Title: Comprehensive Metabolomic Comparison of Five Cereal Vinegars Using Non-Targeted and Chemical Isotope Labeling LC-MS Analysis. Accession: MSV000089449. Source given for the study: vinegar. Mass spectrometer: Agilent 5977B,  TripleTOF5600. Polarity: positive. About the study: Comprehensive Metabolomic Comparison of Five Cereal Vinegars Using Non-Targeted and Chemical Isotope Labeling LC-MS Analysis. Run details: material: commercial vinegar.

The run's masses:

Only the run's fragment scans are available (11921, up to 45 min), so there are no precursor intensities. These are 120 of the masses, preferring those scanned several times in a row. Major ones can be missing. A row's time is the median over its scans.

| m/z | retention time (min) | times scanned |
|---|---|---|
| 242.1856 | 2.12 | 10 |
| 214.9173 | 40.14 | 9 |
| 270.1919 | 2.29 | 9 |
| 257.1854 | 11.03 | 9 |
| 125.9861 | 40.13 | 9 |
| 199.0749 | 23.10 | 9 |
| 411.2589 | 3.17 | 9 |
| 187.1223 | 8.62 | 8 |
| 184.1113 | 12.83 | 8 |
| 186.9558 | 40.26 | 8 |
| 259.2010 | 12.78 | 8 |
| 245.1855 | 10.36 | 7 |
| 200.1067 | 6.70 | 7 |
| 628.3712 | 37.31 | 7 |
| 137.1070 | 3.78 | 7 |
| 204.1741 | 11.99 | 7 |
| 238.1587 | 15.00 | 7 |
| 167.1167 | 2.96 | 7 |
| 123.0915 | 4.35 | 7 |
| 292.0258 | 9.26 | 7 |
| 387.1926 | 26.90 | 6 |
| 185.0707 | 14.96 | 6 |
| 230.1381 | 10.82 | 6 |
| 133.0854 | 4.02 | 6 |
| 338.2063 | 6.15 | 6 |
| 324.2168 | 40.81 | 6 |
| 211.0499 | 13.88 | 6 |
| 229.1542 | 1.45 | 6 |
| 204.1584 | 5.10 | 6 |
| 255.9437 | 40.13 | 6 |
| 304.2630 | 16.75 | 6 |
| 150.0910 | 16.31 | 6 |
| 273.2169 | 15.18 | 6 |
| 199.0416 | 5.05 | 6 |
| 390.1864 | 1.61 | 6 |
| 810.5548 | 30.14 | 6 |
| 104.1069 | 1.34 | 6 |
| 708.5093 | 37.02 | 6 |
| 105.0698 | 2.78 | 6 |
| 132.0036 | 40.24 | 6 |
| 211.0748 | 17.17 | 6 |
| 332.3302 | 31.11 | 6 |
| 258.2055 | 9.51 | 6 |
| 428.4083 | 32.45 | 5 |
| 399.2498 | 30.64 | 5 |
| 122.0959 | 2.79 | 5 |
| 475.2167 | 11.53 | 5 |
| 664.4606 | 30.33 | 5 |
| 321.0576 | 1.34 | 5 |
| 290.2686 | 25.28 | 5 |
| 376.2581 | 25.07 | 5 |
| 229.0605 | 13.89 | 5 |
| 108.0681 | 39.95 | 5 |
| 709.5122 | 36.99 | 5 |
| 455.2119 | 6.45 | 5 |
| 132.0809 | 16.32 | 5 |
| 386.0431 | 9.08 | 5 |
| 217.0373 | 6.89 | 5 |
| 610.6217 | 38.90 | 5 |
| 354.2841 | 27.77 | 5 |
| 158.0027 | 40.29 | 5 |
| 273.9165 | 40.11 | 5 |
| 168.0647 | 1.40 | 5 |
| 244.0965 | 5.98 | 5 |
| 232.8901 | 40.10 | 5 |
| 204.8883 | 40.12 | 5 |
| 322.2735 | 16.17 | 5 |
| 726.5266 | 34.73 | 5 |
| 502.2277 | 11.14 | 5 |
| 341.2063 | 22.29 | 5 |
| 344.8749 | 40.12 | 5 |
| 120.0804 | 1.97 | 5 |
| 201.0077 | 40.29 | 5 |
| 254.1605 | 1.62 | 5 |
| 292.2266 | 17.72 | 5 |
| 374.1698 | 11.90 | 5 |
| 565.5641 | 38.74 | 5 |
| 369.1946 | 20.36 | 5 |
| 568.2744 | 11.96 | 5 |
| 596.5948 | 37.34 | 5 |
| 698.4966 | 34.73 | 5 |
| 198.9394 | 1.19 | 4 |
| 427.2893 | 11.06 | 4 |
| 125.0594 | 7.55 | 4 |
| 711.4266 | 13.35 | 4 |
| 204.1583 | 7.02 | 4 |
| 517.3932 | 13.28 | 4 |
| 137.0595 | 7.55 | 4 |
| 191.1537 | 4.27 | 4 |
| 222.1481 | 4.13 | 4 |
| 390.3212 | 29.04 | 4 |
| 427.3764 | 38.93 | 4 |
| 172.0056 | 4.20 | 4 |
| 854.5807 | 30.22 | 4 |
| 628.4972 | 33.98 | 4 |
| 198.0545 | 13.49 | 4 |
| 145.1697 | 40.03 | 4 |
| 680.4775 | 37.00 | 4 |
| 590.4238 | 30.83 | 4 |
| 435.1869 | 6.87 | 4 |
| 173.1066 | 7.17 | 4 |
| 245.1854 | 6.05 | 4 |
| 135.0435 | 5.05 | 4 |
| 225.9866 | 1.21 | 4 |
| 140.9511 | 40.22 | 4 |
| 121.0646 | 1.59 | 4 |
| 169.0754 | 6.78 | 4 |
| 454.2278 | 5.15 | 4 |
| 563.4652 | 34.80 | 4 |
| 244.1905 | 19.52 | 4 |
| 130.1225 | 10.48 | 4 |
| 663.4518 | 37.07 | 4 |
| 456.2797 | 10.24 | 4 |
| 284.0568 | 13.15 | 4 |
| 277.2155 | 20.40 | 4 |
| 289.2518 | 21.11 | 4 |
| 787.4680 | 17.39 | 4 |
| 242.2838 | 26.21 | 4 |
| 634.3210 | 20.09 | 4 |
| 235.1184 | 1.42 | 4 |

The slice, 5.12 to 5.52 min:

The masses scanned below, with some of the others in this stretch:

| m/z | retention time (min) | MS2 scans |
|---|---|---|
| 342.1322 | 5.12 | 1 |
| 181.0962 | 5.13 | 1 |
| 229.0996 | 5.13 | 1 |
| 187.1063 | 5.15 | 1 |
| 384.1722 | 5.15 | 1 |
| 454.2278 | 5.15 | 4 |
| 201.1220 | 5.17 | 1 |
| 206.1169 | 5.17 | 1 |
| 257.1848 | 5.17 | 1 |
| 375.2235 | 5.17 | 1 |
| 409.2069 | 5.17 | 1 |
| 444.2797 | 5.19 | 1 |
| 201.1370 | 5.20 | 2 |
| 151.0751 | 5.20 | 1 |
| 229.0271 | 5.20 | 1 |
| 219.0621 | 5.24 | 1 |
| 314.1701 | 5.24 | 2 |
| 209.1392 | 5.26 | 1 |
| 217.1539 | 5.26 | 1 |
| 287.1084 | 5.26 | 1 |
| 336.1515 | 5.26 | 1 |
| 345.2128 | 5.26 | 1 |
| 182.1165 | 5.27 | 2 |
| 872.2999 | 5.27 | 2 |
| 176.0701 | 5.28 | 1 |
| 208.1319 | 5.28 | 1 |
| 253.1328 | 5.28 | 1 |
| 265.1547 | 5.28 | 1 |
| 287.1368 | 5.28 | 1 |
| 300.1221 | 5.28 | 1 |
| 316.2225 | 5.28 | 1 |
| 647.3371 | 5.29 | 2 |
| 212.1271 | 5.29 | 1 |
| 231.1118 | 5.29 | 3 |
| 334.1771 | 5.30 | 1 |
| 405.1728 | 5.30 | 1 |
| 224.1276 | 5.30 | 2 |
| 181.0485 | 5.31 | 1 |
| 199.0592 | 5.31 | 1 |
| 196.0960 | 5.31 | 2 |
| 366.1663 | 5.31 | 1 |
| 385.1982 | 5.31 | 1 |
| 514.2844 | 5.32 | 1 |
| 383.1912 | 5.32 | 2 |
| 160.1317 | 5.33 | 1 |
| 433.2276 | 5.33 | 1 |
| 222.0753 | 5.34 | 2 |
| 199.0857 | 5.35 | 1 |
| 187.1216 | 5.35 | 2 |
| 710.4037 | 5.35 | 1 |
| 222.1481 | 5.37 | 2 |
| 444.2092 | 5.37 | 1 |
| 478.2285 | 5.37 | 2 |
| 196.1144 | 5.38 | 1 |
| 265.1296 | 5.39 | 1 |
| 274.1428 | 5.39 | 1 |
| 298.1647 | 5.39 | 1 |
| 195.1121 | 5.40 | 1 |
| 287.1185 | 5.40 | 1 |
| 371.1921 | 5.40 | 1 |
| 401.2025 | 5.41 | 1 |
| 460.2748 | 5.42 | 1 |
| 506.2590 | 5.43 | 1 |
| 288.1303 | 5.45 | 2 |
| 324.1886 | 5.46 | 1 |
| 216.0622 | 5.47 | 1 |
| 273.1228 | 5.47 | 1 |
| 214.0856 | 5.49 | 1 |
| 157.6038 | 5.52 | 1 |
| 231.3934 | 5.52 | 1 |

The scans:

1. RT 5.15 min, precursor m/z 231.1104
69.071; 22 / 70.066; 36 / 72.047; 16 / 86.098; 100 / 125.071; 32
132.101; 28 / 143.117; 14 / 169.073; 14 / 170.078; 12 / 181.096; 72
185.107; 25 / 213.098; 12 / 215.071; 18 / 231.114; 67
Tentative composition C13H15N2O2+. This spectrum alone may not be enough to confirm it.

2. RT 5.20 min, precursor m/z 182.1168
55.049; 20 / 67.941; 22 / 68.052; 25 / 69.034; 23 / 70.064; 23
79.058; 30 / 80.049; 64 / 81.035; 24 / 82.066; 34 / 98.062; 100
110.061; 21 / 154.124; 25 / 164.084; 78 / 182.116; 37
Ion C10H16NO2+, likely [M+H]+ of C10H15NO2; structure open.

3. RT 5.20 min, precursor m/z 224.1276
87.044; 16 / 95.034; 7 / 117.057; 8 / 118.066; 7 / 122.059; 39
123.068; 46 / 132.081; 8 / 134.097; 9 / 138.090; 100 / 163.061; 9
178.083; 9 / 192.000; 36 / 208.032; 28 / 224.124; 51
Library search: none. Formula: undetermined. By mass alone: 134.097 C9H12N+, 132.081 C9H10N+, 118.066 C8H8N+, 87.044 C4H7O2+.

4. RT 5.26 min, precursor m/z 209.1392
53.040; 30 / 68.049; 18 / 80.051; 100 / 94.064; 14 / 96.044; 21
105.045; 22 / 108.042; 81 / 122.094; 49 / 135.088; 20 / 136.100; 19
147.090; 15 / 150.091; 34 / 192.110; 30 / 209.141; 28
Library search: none. Formula: undetermined. By mass alone: 68.049 C4H6N+.

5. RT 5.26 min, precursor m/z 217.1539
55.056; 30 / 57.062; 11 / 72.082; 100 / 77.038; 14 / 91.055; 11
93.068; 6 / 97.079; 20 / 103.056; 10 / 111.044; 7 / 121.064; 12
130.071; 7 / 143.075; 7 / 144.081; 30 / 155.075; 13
Tentative composition C10H21N2O3+. Some main peaks are unassigned, so the spectrum may be mixed.

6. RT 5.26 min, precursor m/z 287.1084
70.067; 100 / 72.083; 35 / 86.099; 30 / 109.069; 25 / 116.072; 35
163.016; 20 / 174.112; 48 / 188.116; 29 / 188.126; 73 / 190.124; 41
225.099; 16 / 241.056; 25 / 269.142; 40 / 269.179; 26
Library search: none. Formula: undetermined. By mass alone: 116.072 C5H10NO2+.

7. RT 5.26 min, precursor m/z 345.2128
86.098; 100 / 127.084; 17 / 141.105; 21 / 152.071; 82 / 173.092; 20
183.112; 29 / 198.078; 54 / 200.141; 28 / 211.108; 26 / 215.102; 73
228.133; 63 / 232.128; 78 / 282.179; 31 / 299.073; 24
Ion formula C15H29N4O5+; adduct and structure open. Estimated probability 1.00. Likely class: Polypeptides.
Peak formulas, by exact mass:
- 152.071 C8H10NO2+
- 173.092 C7H13N2O3+
- 183.112 C9H15N2O2+
- 198.078 C12H10N2O+•
- 211.108 C10H15N2O3+
- 215.102 C9H15N2O4+
- 228.133 C10H18N3O3+
- 232.128 C9H18N3O4+

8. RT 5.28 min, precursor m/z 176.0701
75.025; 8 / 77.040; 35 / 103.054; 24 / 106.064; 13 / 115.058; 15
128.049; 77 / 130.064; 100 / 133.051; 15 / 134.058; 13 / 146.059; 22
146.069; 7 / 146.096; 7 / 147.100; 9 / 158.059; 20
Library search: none. Formula: undetermined. Losses from the precursor: H2O to 158.059, CH2O to 146.059. By mass alone: 128.049 C9H6N+, 103.054 C8H7+, 77.040 C6H5+.

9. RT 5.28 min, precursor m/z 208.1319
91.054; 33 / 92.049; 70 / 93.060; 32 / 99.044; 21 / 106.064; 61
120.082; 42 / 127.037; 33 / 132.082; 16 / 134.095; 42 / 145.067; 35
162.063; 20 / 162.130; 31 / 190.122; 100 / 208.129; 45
Ion formula C12H18NO2+; adduct and structure open.

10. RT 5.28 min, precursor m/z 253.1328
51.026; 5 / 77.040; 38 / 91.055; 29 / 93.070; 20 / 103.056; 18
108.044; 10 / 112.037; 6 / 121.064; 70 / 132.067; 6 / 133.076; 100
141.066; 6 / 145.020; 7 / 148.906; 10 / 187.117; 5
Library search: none. Formula candidates: C16H17N2O+ 0.92. The first would be C16H16N2O as [M+H]+. Under C16H17N2O+: peaks explained: 133.076 C8H9N2+, 121.064 C8H9O+, 108.044 C6H6NO+, 93.070 C7H9+, 91.055 C7H7+, 77.040 C6H5+.

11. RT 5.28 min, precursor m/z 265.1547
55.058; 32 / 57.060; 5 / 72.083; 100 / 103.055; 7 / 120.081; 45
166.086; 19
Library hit: Valylphenylalanine; C14H20N2O3; [M+H]+; CC(C)C(N)C(=O)NC(Cc1ccccc1)C(=O)O. Belongs to Carboxylic acids and derivatives.
Peak formulas, by exact mass:
- 103.055 C8H7+
- 120.081 C8H10N+ phenylalanine immonium
- 166.086 C9H12NO2+ (piece *NC(Cc1ccccc1)C(=O)O)

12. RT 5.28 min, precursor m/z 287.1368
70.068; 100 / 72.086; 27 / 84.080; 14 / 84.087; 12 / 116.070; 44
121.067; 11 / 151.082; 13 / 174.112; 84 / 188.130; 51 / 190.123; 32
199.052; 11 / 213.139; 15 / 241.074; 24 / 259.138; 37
Comes out with scan 11, and together they fit one molecule, C14H20N2O3, as [M+H]+ there and [M+Na]+ here. Going by this scan only: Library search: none. Formula: undetermined. By mass alone: 116.070 C5H10NO2+, 84.080 C5H10N+.

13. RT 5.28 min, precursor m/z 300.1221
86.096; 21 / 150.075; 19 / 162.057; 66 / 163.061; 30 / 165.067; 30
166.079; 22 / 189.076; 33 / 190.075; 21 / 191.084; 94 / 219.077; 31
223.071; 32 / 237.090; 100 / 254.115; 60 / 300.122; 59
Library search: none. Formula: undetermined. By mass alone: 86.096 C5H12N+.

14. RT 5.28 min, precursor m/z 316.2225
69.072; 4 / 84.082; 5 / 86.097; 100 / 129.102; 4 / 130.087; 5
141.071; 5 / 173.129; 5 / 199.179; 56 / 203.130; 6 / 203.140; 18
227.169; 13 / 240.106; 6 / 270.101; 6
Ion C15H30N3O4+, likely [M+H]+ of C15H29N3O4; structure open. Estimated probability 0.94. Likely class: Polypeptides.
Structure candidates for C15H29N3O4 [M+H]+, most likely first:
- Ile-Ile-Ala, CCC(C)C(N)C(=O)NC(C(=O)NC(C)C(=O)O)C(C)CC, p=0.06
- Leu-Leu-Ala, CC(C)CC(N)C(=O)NC(CC(C)C)C(=O)NC(C)C(=O)O, p=0.06
- Ile-Leu-Ala, CCC(C)C(N)C(=O)NC(CC(C)C)C(=O)NC(C)C(=O)O, p=0.06
- Leu-Ile-Ala, CCC(C)C(NC(=O)C(N)CC(C)C)C(=O)NC(C)C(=O)O, p=0.05
- something else, p=0.77
Peak formulas, by exact mass:
- 84.082 C5H10N+
- 86.097 C5H12N+
- 129.102 C6H13N2O+
- 130.087 C6H12NO2+
- 173.129 C8H17N2O2+
- 203.140 C9H19N2O3+

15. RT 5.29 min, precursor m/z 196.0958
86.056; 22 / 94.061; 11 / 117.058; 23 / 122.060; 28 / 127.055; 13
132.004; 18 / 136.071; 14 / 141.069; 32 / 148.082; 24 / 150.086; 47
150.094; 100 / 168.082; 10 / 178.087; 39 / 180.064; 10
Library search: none. Formula: undetermined. Losses from the precursor: H2O to 178.087.

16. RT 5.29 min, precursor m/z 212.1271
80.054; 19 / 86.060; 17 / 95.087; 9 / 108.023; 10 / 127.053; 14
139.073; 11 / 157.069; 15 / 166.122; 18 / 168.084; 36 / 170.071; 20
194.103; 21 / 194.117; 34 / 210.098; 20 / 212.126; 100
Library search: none. Formula: undetermined. Losses from the precursor: H2O to 194.117, CH2O2 to 166.122. By mass alone: 86.060 C4H8NO+.

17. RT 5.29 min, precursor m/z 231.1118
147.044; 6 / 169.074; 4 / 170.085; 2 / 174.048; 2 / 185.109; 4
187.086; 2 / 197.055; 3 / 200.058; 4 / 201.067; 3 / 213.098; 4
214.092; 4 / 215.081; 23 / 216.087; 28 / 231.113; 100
Ion formula C13H15N2O2+; adduct and structure open. A better scan would help confirm this.

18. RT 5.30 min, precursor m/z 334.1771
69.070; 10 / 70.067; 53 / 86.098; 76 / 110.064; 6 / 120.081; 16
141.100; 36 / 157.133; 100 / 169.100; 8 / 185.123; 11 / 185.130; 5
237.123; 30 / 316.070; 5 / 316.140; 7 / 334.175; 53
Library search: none. Formula: undetermined. By mass alone: 120.081 C8H10N+, 69.070 C5H9+.

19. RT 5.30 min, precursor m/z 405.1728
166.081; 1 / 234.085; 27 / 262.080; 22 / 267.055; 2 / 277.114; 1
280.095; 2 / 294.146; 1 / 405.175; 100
Ion C17H26N4NaO6+, likely [M+Na]+ of C17H26N4O6; structure open. Estimated probability 0.90. Likely class: Carboxylic acids and derivatives. Another ion of the same compound would help confirm this.
Peak formulas, by exact mass:
- 166.081 C4H12N3O4+
- 234.085 C9H13N3NaO3+
- 262.080 C10H13N3NaO4+
- 294.146 C14H20N3O4+
- 405.175 C17H26N4NaO6+ (precursor)

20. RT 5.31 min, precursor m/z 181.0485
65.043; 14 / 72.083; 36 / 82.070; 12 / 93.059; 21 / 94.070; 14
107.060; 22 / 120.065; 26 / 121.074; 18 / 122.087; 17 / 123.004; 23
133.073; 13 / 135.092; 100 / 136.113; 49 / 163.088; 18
Ion formula C9H9O4+; adduct and structure open. Another ion of the same compound would help confirm this. Some main peaks are unassigned, so the spectrum may be mixed.

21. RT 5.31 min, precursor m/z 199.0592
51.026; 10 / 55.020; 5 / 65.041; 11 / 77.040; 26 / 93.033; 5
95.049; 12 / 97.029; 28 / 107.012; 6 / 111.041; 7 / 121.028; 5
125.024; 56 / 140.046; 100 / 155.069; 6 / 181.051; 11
C9H10O5, [M+H]+: Syringic acid or an isomer (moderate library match). c1(OC)cc(C(=O)O)cc(OC)c1O. Compound class: Benzenoids / Benzene and substituted derivatives.
Peak formulas, by exact mass:
- 77.040 C6H5+
- 93.033 C6H5O+
- 95.049 C6H7O+
- 97.029 C5H5O2+
- 121.028 C7H5O2+ (loss of C2H6O3)
- 125.024 C6H5O3+ (loss of C3H6O2)
- 140.046 C7H8O3+•

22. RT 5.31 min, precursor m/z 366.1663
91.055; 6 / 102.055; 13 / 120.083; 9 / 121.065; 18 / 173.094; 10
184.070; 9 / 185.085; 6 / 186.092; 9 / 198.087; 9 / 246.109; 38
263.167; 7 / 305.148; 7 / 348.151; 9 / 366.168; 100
Tentative composition C20H25NNaO4+. Estimated probability 0.58.
Peak formulas, by exact mass:
- 91.055 C7H7+
- 102.055 C4H8NO2+
- 121.065 C8H9O+
- 173.094 C10H14NaO+
- 186.092 C12H12NO+
- 246.109 C12H17NNaO3+
- 263.167 C19H21N+•
- 366.168 C20H25NNaO4+ (precursor)

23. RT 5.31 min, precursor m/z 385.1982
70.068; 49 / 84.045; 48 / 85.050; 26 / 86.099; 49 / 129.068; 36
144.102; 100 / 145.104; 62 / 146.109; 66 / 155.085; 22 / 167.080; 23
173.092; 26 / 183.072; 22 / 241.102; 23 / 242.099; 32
Tentative composition C17H27N4O6+. What was isolated is the M+2 isotope of that ion. Estimated probability 0.69.

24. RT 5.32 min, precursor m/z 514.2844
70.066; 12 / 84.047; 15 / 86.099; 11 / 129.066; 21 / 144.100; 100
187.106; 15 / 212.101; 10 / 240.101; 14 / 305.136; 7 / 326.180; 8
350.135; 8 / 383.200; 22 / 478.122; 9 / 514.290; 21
Tentative composition C26H44NO7S+. This spectrum alone may not be enough to confirm it. Some main peaks are unassigned, so the spectrum may be mixed.

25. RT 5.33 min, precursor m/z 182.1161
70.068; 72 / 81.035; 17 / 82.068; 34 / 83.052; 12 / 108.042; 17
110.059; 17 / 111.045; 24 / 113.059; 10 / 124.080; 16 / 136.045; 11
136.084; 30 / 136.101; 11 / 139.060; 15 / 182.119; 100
Ion formula C10H16NO2+; adduct and structure open. A better scan would help confirm this. Some main peaks are unassigned, so the spectrum may be mixed.

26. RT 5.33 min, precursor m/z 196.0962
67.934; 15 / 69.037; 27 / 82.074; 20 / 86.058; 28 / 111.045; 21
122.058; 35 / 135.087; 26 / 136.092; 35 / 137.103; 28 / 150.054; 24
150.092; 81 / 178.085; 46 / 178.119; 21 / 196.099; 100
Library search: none. Formula: undetermined. Losses from the precursor: H2O to 178.085, CH2O2 to 150.092. By mass alone: 150.092 C9H12NO+, 111.045 C6H7O2+.

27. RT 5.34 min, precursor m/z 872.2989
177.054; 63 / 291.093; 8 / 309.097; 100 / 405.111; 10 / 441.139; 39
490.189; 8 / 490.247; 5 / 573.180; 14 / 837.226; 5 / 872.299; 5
Ion C35H54NO24+, likely [M+NH4]+ of C35H50O24; structure open. Estimated probability 0.93. Likely class: Cinnamic acids and derivatives.
Peak formulas, by exact mass:
- 177.054 C10H9O3+
- 291.093 C8H19O11+
- 309.097 C15H17O7+
- 405.111 C27H17O4+
- 441.139 C20H25O11+
- 573.180 C25H33O15+
- 872.299 C35H54NO24+ (precursor)

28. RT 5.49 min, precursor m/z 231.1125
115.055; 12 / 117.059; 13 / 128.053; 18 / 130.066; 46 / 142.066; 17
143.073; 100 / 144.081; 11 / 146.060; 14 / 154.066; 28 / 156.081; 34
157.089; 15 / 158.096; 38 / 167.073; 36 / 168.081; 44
C13H14N2O2, seen as [M+H]+. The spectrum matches Tetrahydroharman-3-carboxylic acid, CC1NC(C(=O)O)Cc2c1[nH]c1ccccc21 (MSI level 2). Isomers are not excluded. (Harmala alkaloids).
Peak formulas, by exact mass:
- 115.055 C9H7+
- 117.059 C8H7N+•
- 130.066 C9H8N+ indolylmethyl (quinolinium)
- 142.066 C10H8N+ (loss of C3H7NO2)
- 143.073 C10H9N+•
- 144.081 C10H10N+ (loss of C3H5NO2)
- 146.060 C9H8NO+ (loss of C4H7NO)
- 154.066 C11H8N+ (loss of C2H7NO2)
- 156.081 C11H10N+ (loss of C2H5NO2)
- 157.089 C11H11N+•
- 158.096 C11H12N+ (loss of C2H3NO2)
- 167.073 C12H9N+•
- 168.081 C12H10N+ (loss of CH5NO2)

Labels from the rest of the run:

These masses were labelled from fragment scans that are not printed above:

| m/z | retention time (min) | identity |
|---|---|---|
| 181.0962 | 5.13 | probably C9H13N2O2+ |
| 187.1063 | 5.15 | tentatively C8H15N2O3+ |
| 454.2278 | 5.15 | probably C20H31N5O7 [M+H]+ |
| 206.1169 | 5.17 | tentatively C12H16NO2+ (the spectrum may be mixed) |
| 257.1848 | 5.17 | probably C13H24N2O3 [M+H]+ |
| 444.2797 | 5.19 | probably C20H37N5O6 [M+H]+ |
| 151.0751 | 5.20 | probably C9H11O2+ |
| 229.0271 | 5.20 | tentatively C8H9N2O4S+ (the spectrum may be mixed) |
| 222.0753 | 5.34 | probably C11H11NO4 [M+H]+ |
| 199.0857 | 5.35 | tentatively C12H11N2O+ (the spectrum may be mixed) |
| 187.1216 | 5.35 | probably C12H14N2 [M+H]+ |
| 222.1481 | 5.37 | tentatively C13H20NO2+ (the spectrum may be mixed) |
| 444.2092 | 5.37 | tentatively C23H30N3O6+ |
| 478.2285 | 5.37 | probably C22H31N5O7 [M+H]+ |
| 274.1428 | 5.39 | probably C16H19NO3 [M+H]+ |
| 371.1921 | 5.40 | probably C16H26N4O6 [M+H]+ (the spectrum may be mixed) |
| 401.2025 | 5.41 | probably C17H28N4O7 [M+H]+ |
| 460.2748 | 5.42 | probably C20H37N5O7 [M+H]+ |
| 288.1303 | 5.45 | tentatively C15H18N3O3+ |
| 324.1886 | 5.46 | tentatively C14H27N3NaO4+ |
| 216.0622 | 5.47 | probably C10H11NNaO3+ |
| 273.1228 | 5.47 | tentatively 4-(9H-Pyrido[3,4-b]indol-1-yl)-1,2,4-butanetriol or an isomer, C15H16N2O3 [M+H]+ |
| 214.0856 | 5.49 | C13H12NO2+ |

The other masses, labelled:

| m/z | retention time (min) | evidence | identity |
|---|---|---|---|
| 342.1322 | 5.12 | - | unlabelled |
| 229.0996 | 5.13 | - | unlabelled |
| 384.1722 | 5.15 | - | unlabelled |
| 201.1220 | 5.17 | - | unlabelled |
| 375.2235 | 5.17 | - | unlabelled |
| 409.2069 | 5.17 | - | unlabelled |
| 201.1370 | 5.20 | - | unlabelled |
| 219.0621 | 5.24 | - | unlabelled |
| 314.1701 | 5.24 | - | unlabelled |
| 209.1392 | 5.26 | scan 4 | unlabelled |
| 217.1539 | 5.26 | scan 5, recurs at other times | tentatively C10H21N2O3+ (the spectrum may be mixed) (perhaps background, or a peak's tail) |
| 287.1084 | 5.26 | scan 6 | unlabelled |
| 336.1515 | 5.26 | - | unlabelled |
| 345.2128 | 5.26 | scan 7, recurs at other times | C15H29N4O5+ (perhaps background, or a peak's tail) |
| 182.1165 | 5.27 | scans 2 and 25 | probably C10H15NO2 [M+H]+ |
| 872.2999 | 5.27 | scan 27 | probably C35H50O24 [M+NH4]+ |
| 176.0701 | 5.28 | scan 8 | unlabelled |
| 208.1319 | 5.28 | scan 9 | probably C12H18NO2+ |
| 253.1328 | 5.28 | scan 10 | unlabelled |
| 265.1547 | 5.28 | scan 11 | putatively Valylphenylalanine, C14H20N2O3 [M+H]+ |
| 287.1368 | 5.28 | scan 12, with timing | probably [M+Na]+ of the molecule that gives 265.1547 (putatively Valylphenylalanine) |
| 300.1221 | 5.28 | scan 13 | unlabelled |
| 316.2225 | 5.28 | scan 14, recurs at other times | probably C15H29N3O4 [M+H]+ (perhaps background, or a peak's tail) |
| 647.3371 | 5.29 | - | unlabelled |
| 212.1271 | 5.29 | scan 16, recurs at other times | unlabelled (perhaps background, or a peak's tail) |
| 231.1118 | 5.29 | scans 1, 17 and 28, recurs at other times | putatively Tetrahydroharman-3-carboxylic acid, C13H14N2O2 [M+H]+ (perhaps background, or a peak's tail) |
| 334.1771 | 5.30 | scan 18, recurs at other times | unlabelled (perhaps background, or a peak's tail) |
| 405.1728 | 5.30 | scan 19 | probably C17H26N4O6 [M+Na]+ |
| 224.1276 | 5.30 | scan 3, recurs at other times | unlabelled (perhaps background, or a peak's tail) |
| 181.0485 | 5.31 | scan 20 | probably C9H9O4+ (the spectrum may be mixed) |
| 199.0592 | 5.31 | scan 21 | tentatively Syringic acid or an isomer, C9H10O5 [M+H]+ |
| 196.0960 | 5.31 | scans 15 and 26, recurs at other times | unlabelled (perhaps background, or a peak's tail) |
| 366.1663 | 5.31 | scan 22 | tentatively C20H25NNaO4+ |
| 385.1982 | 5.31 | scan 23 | perhaps an isotope peak of C17H27N4O6+ |
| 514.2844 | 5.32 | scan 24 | tentatively C26H44NO7S+ (the spectrum may be mixed) |
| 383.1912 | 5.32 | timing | probably [M+H]+ of the molecule that gives 405.1728 (C17H26N4O6) |
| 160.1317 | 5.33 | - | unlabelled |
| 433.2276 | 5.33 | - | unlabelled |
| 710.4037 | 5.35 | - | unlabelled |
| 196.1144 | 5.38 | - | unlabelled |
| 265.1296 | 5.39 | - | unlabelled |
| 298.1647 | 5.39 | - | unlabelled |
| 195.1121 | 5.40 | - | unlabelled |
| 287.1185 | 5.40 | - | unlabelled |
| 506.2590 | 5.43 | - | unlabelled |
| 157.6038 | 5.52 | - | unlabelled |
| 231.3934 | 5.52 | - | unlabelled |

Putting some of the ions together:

- At 5.28 min, 2 masses probably come from one molecule, putatively Valylphenylalanine (C14H20N2O3): 265.1547 [M+H]+ and 287.1368 [M+Na]+.
- At 5.30 min, 2 masses probably come from one molecule, C17H26N4O6: 405.1728 [M+Na]+ and 383.1912 [M+H]+.